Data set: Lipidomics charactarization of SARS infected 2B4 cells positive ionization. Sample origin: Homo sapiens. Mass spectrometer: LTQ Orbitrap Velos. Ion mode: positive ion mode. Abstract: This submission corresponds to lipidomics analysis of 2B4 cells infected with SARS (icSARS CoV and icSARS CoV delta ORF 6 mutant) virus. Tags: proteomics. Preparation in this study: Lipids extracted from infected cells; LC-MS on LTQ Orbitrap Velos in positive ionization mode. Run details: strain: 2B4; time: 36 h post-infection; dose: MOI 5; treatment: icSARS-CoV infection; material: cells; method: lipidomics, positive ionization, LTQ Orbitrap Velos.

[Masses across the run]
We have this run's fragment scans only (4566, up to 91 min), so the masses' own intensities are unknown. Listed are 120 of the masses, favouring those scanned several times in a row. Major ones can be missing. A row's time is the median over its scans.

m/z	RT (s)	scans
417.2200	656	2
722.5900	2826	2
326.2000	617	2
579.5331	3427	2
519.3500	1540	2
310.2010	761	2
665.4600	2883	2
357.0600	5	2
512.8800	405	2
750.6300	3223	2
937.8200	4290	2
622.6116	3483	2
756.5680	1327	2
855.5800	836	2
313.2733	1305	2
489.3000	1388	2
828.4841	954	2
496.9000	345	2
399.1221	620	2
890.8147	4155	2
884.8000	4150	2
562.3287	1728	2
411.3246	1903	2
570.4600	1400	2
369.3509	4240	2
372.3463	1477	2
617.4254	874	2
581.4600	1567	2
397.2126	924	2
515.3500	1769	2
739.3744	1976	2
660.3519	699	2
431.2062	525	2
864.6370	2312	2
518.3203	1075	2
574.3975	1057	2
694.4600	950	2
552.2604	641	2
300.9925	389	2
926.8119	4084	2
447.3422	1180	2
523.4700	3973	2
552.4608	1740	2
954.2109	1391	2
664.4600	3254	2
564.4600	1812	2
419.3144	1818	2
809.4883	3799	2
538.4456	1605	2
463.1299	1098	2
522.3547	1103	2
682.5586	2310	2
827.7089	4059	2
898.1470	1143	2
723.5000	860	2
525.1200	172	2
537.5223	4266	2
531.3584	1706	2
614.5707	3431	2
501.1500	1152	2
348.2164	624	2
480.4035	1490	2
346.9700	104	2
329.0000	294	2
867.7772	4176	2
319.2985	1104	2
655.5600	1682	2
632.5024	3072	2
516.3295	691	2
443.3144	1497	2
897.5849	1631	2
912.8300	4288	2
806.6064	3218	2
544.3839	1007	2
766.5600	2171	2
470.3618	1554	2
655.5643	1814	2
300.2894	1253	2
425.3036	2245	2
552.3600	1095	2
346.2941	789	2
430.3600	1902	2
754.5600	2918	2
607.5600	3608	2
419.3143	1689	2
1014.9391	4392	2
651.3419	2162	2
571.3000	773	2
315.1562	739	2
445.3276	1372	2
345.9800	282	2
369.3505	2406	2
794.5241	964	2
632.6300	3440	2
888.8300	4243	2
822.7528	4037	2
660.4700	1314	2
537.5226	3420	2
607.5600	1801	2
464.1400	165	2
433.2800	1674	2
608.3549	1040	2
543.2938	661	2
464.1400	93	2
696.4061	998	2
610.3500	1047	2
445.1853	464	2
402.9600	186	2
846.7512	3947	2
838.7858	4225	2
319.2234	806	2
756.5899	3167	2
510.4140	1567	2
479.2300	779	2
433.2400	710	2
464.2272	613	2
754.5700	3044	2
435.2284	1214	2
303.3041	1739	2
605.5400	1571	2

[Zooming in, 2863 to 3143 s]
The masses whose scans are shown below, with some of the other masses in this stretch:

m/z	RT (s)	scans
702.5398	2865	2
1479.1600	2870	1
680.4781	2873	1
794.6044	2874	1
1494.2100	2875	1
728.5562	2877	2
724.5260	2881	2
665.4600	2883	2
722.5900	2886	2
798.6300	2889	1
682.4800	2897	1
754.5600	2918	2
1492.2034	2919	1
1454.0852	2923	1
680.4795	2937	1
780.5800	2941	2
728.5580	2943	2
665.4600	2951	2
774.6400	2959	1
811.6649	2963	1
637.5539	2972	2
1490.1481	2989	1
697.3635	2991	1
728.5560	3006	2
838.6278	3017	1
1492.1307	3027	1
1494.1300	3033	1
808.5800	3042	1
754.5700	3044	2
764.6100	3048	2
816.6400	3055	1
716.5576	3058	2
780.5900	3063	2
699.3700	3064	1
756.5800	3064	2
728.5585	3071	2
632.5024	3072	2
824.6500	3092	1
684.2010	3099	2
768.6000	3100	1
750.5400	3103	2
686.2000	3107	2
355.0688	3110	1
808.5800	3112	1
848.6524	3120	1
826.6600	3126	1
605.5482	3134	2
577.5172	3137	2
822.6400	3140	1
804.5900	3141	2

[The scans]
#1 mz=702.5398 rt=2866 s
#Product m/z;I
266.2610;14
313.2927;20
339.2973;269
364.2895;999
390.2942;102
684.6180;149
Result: Best ion formula, uncertain: C39H77NO7P+. Class: Glycerophospholipids. This scan alone may not settle the call.

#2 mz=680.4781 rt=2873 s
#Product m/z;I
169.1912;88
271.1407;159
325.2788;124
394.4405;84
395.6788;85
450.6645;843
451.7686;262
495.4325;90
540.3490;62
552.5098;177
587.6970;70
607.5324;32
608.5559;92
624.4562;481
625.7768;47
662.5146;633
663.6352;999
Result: Composition C42H67NO4P+; not identified further. This ion alone may not settle the call. Much of the strong signal is not assigned to this ion.

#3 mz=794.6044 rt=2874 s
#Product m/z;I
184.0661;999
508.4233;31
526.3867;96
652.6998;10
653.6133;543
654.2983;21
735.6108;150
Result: Best ion formula, uncertain: C46H85NO7P+. This scan alone may not settle the call.

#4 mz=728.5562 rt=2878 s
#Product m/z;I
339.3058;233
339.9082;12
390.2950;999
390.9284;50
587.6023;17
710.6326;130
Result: Best ion formula, uncertain: C41H79NO7P+. This scan alone may not settle the call.

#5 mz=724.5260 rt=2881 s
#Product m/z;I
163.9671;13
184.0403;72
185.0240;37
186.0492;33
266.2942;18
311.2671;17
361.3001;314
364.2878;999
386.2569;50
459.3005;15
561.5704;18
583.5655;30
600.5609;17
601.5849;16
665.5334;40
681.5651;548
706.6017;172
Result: Composition C41H75NO7P+; not identified further. Class: Glycerophospholipids. This scan alone may not settle the call.

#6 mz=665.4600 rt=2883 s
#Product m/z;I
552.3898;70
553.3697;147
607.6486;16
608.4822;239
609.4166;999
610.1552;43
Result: Best ion formula, uncertain: C42H64O4P+. The selected precursor is its M+2 isotope peak.

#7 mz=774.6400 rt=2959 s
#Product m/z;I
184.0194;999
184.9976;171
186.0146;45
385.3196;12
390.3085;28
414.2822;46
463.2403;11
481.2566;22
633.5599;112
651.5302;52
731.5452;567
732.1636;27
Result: Best ion formula, uncertain: C44H89NO7P+. Much of the strong signal is not assigned to this ion.

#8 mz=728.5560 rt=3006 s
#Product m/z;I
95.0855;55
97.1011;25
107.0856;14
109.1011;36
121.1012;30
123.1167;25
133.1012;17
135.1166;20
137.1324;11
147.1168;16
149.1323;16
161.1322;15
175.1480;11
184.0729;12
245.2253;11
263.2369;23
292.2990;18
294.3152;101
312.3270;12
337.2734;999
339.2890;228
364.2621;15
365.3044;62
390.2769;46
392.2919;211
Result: Composition C41H79NO7P+; not identified further. Class: Glycerophospholipids.
Peak assignments: m/z 392.2919 C20H43NO4P+ | m/z 365.3044 C23H41O3+ | m/z 339.2890 C21H39O3+ | m/z 337.2734 C21H37O3+ | m/z 294.3152 C20H40N+ | m/z 95.0855 C7H11+

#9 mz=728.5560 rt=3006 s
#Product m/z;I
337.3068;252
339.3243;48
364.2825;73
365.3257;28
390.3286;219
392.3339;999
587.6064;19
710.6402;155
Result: Composition C41H79NO7P+; not identified further. This scan alone may not settle the call.

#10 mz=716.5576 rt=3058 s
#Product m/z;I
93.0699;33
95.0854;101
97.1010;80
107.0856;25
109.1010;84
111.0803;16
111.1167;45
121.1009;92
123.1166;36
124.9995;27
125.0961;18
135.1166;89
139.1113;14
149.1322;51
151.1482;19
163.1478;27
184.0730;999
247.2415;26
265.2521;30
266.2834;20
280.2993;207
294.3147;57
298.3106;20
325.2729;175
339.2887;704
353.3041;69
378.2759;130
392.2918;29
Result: ether phosphatidylcholine; PC O-32:2; C40H78NO7P; [M+H]+.
Peak assignments: m/z 378.2759 C19H41NO4P+ | m/z 353.3041 C22H41O3+ | m/z 339.2887 C21H39O3+ | m/z 325.2729 C20H37O3+ | m/z 294.3147 C20H40N+ | m/z 280.2993 C19H38N+ | m/z 184.0730 C5H15NO4P+ | m/z 149.1322 C11H17+ | m/z 135.1166 C10H15+ | m/z 121.1009 C9H13+ | m/z 111.1167 C8H15+ | m/z 109.1010 C8H13+ | m/z 97.1010 C7H13+ | m/z 95.0854 C7H11+

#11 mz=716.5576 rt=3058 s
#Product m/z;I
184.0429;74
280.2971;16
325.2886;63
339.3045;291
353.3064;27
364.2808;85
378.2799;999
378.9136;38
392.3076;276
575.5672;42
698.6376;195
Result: Best ion formula, uncertain: C40H79NO7P+. This scan alone may not settle the call.
Peak assignments: m/z 378.2799 C26H36NO+ | m/z 339.3045 C25H39+ | m/z 325.2886 C24H37+

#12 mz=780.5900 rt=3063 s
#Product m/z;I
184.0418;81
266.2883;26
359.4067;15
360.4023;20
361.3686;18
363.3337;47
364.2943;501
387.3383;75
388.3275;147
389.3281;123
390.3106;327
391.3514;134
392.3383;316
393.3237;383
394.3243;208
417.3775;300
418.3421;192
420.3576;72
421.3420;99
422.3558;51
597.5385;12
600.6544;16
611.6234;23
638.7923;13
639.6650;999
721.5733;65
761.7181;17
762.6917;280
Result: Best ion formula, uncertain: C45H83NO7P+.

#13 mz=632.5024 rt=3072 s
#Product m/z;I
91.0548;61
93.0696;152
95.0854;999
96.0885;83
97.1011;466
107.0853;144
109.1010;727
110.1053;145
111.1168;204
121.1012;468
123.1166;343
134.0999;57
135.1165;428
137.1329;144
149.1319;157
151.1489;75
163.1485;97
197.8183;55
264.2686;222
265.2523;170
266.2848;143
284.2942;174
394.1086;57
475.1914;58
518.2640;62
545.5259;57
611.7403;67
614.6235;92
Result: Ranked ion formulas (unconfirmed): C42H66NO3+ 0.56. Under C42H66NO3+: peaks explained: 284.2942 C18H38NO+, 266.2848 C18H36N+, 265.2523 C18H33O+, 264.2686 C18H34N+, 163.1485 C12H19+, 151.1489 C11H19+, 149.1319 C11H17+, 137.1329 C10H17+, 135.1165 C10H15+, 123.1166 C9H15+, 121.1012 C9H13+, 111.1168 C8H15+, 109.1010 C8H13+, 107.0853 C8H11+, 97.1011 C7H13+, 95.0854 C7H11+, 93.0696 C7H9+, 91.0548 C7H7+.

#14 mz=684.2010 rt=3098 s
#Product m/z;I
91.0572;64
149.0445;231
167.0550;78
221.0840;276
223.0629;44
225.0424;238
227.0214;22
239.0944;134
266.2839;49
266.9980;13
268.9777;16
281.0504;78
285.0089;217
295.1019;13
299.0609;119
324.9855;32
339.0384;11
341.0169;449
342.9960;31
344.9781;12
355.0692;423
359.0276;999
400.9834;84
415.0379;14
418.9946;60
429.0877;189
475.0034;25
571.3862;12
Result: Likely siloxane background ion.

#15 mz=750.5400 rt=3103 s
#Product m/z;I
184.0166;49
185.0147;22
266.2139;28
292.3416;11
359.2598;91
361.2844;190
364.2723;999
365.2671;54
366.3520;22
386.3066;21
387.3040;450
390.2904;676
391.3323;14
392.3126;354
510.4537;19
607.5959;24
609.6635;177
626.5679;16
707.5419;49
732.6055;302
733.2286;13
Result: Composition C43H77NO7P+; not identified further. Class: Glycerophospholipids. This scan alone may not settle the call.
Peak assignments: m/z 365.2671 C22H37O4+ | m/z 361.2844 C20H42O3P+ | m/z 184.0166 C7H7NO3P+

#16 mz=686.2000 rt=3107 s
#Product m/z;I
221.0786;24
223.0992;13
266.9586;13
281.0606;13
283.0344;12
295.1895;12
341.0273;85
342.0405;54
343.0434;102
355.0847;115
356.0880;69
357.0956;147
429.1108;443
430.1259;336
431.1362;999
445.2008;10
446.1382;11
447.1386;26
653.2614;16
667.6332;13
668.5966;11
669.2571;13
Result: Likely siloxane background ion. This scan alone may not settle the call.

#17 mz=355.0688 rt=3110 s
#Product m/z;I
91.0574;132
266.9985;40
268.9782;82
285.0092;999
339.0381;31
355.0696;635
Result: Likely siloxane background ion.

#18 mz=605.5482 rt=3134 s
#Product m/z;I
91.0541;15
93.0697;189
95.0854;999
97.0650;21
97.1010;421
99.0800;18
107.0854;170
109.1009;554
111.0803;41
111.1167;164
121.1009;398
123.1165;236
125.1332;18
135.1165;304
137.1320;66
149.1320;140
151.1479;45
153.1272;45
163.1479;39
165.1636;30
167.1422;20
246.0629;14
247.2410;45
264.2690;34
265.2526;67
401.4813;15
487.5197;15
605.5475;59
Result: Likely formula C39H74O5 ([M+H-H2O]+, ion C39H73O4+). Class: Glycerolipids.
Peak assignments: m/z 605.5475 C39H73O4+ (precursor) | m/z 265.2526 C18H33O+ | m/z 247.2410 C18H31+ | m/z 153.1272 C10H17O+ | m/z 151.1479 C11H19+ | m/z 149.1320 C11H17+ | m/z 137.1320 C10H17+ | m/z 135.1165 C10H15+ | m/z 123.1165 C9H15+ | m/z 121.1009 C9H13+ | m/z 111.1167 C8H15+ | m/z 111.0803 C7H11O+ | m/z 109.1009 C8H13+ | m/z 107.0854 C8H11+ | m/z 97.1010 C7H13+ | m/z 95.0854 C7H11+ | m/z 93.0697 C7H9+

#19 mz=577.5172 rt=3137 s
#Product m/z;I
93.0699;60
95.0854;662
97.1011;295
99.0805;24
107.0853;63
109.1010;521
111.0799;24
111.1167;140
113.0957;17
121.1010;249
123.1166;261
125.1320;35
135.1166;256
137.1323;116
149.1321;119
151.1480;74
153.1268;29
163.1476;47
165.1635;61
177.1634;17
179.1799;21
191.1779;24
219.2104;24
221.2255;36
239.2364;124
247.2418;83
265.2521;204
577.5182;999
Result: Composition C37H69O4+; not identified further. Class: Glycerolipids.
Peak assignments: m/z 577.5182 C37H69O4+ (precursor) | m/z 265.2521 C18H33O+ | m/z 247.2418 C18H31+ | m/z 239.2364 C16H31O+ | m/z 221.2255 C16H29+ | m/z 165.1635 C12H21+ | m/z 163.1476 C12H19+ | m/z 153.1268 C10H17O+ | m/z 151.1480 C11H19+ | m/z 149.1321 C11H17+ | m/z 137.1323 C10H17+ | m/z 135.1166 C10H15+ | m/z 125.1320 C9H17+ | m/z 123.1166 C9H15+ | m/z 121.1010 C9H13+ | m/z 111.1167 C8H15+ | m/z 109.1010 C8H13+ | m/z 107.0853 C8H11+ | m/z 97.1011 C7H13+ | m/z 95.0854 C7H11+ | m/z 93.0699 C7H9+

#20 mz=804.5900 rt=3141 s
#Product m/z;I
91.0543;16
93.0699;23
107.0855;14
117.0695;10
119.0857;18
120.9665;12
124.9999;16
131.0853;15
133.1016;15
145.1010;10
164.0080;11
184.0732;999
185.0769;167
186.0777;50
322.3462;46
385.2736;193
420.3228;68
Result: Composition C47H83NO7P+; not identified further. Class: Glycerophospholipids.
Peak assignments: m/z 420.3228 C22H47NO4P+ | m/z 385.2736 C25H37O3+ | m/z 322.3462 C22H44N+ | m/z 184.0732 C5H15NO4P+

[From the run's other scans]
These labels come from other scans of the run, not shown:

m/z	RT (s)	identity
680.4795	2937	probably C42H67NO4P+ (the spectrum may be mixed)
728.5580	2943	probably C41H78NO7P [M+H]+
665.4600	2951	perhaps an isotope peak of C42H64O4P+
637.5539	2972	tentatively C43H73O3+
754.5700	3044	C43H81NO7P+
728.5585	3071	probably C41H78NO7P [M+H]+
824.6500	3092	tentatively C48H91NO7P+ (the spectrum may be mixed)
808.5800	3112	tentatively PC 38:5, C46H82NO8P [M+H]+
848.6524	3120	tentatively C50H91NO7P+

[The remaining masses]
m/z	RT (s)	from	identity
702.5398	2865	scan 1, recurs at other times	tentatively C39H77NO7P+ (perhaps background, or a peak's tail)
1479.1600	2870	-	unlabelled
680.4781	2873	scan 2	probably C42H67NO4P+ (the spectrum may be mixed)
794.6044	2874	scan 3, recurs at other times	tentatively C46H85NO7P+ (perhaps background, or a peak's tail)
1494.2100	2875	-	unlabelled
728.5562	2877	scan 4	tentatively C41H79NO7P+
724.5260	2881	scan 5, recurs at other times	probably C41H75NO7P+ (perhaps background, or a peak's tail)
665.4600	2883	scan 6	perhaps an isotope peak of C42H64O4P+
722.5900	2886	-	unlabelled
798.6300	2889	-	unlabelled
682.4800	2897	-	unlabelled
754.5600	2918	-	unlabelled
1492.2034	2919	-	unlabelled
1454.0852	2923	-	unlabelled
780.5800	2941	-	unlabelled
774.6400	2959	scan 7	tentatively C44H89NO7P+ (the spectrum may be mixed)
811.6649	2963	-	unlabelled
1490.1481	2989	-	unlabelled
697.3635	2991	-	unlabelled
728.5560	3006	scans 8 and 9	C41H79NO7P+
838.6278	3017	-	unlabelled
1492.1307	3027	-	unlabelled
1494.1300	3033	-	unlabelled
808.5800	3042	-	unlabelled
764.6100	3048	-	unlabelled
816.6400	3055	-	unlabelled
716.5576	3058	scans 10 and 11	PC O-32:2, C40H78NO7P [M+H]+
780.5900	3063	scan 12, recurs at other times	tentatively C45H83NO7P+ (perhaps background, or a peak's tail)
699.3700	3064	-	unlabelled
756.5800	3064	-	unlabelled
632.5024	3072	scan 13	unlabelled
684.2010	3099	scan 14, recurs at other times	probably a siloxane background ion (perhaps background, or a peak's tail)
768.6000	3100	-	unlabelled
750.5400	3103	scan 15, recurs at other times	probably C43H77NO7P+ (perhaps background, or a peak's tail)
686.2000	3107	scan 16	probably a siloxane background ion
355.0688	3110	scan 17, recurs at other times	probably a siloxane background ion (perhaps background, or a peak's tail)
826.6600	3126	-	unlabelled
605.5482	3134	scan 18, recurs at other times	probably C39H74O5 [M+H-H2O]+ (perhaps background, or a peak's tail)
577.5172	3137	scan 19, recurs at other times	C37H69O4+ (perhaps background, or a peak's tail)
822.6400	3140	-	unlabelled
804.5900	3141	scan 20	C47H83NO7P+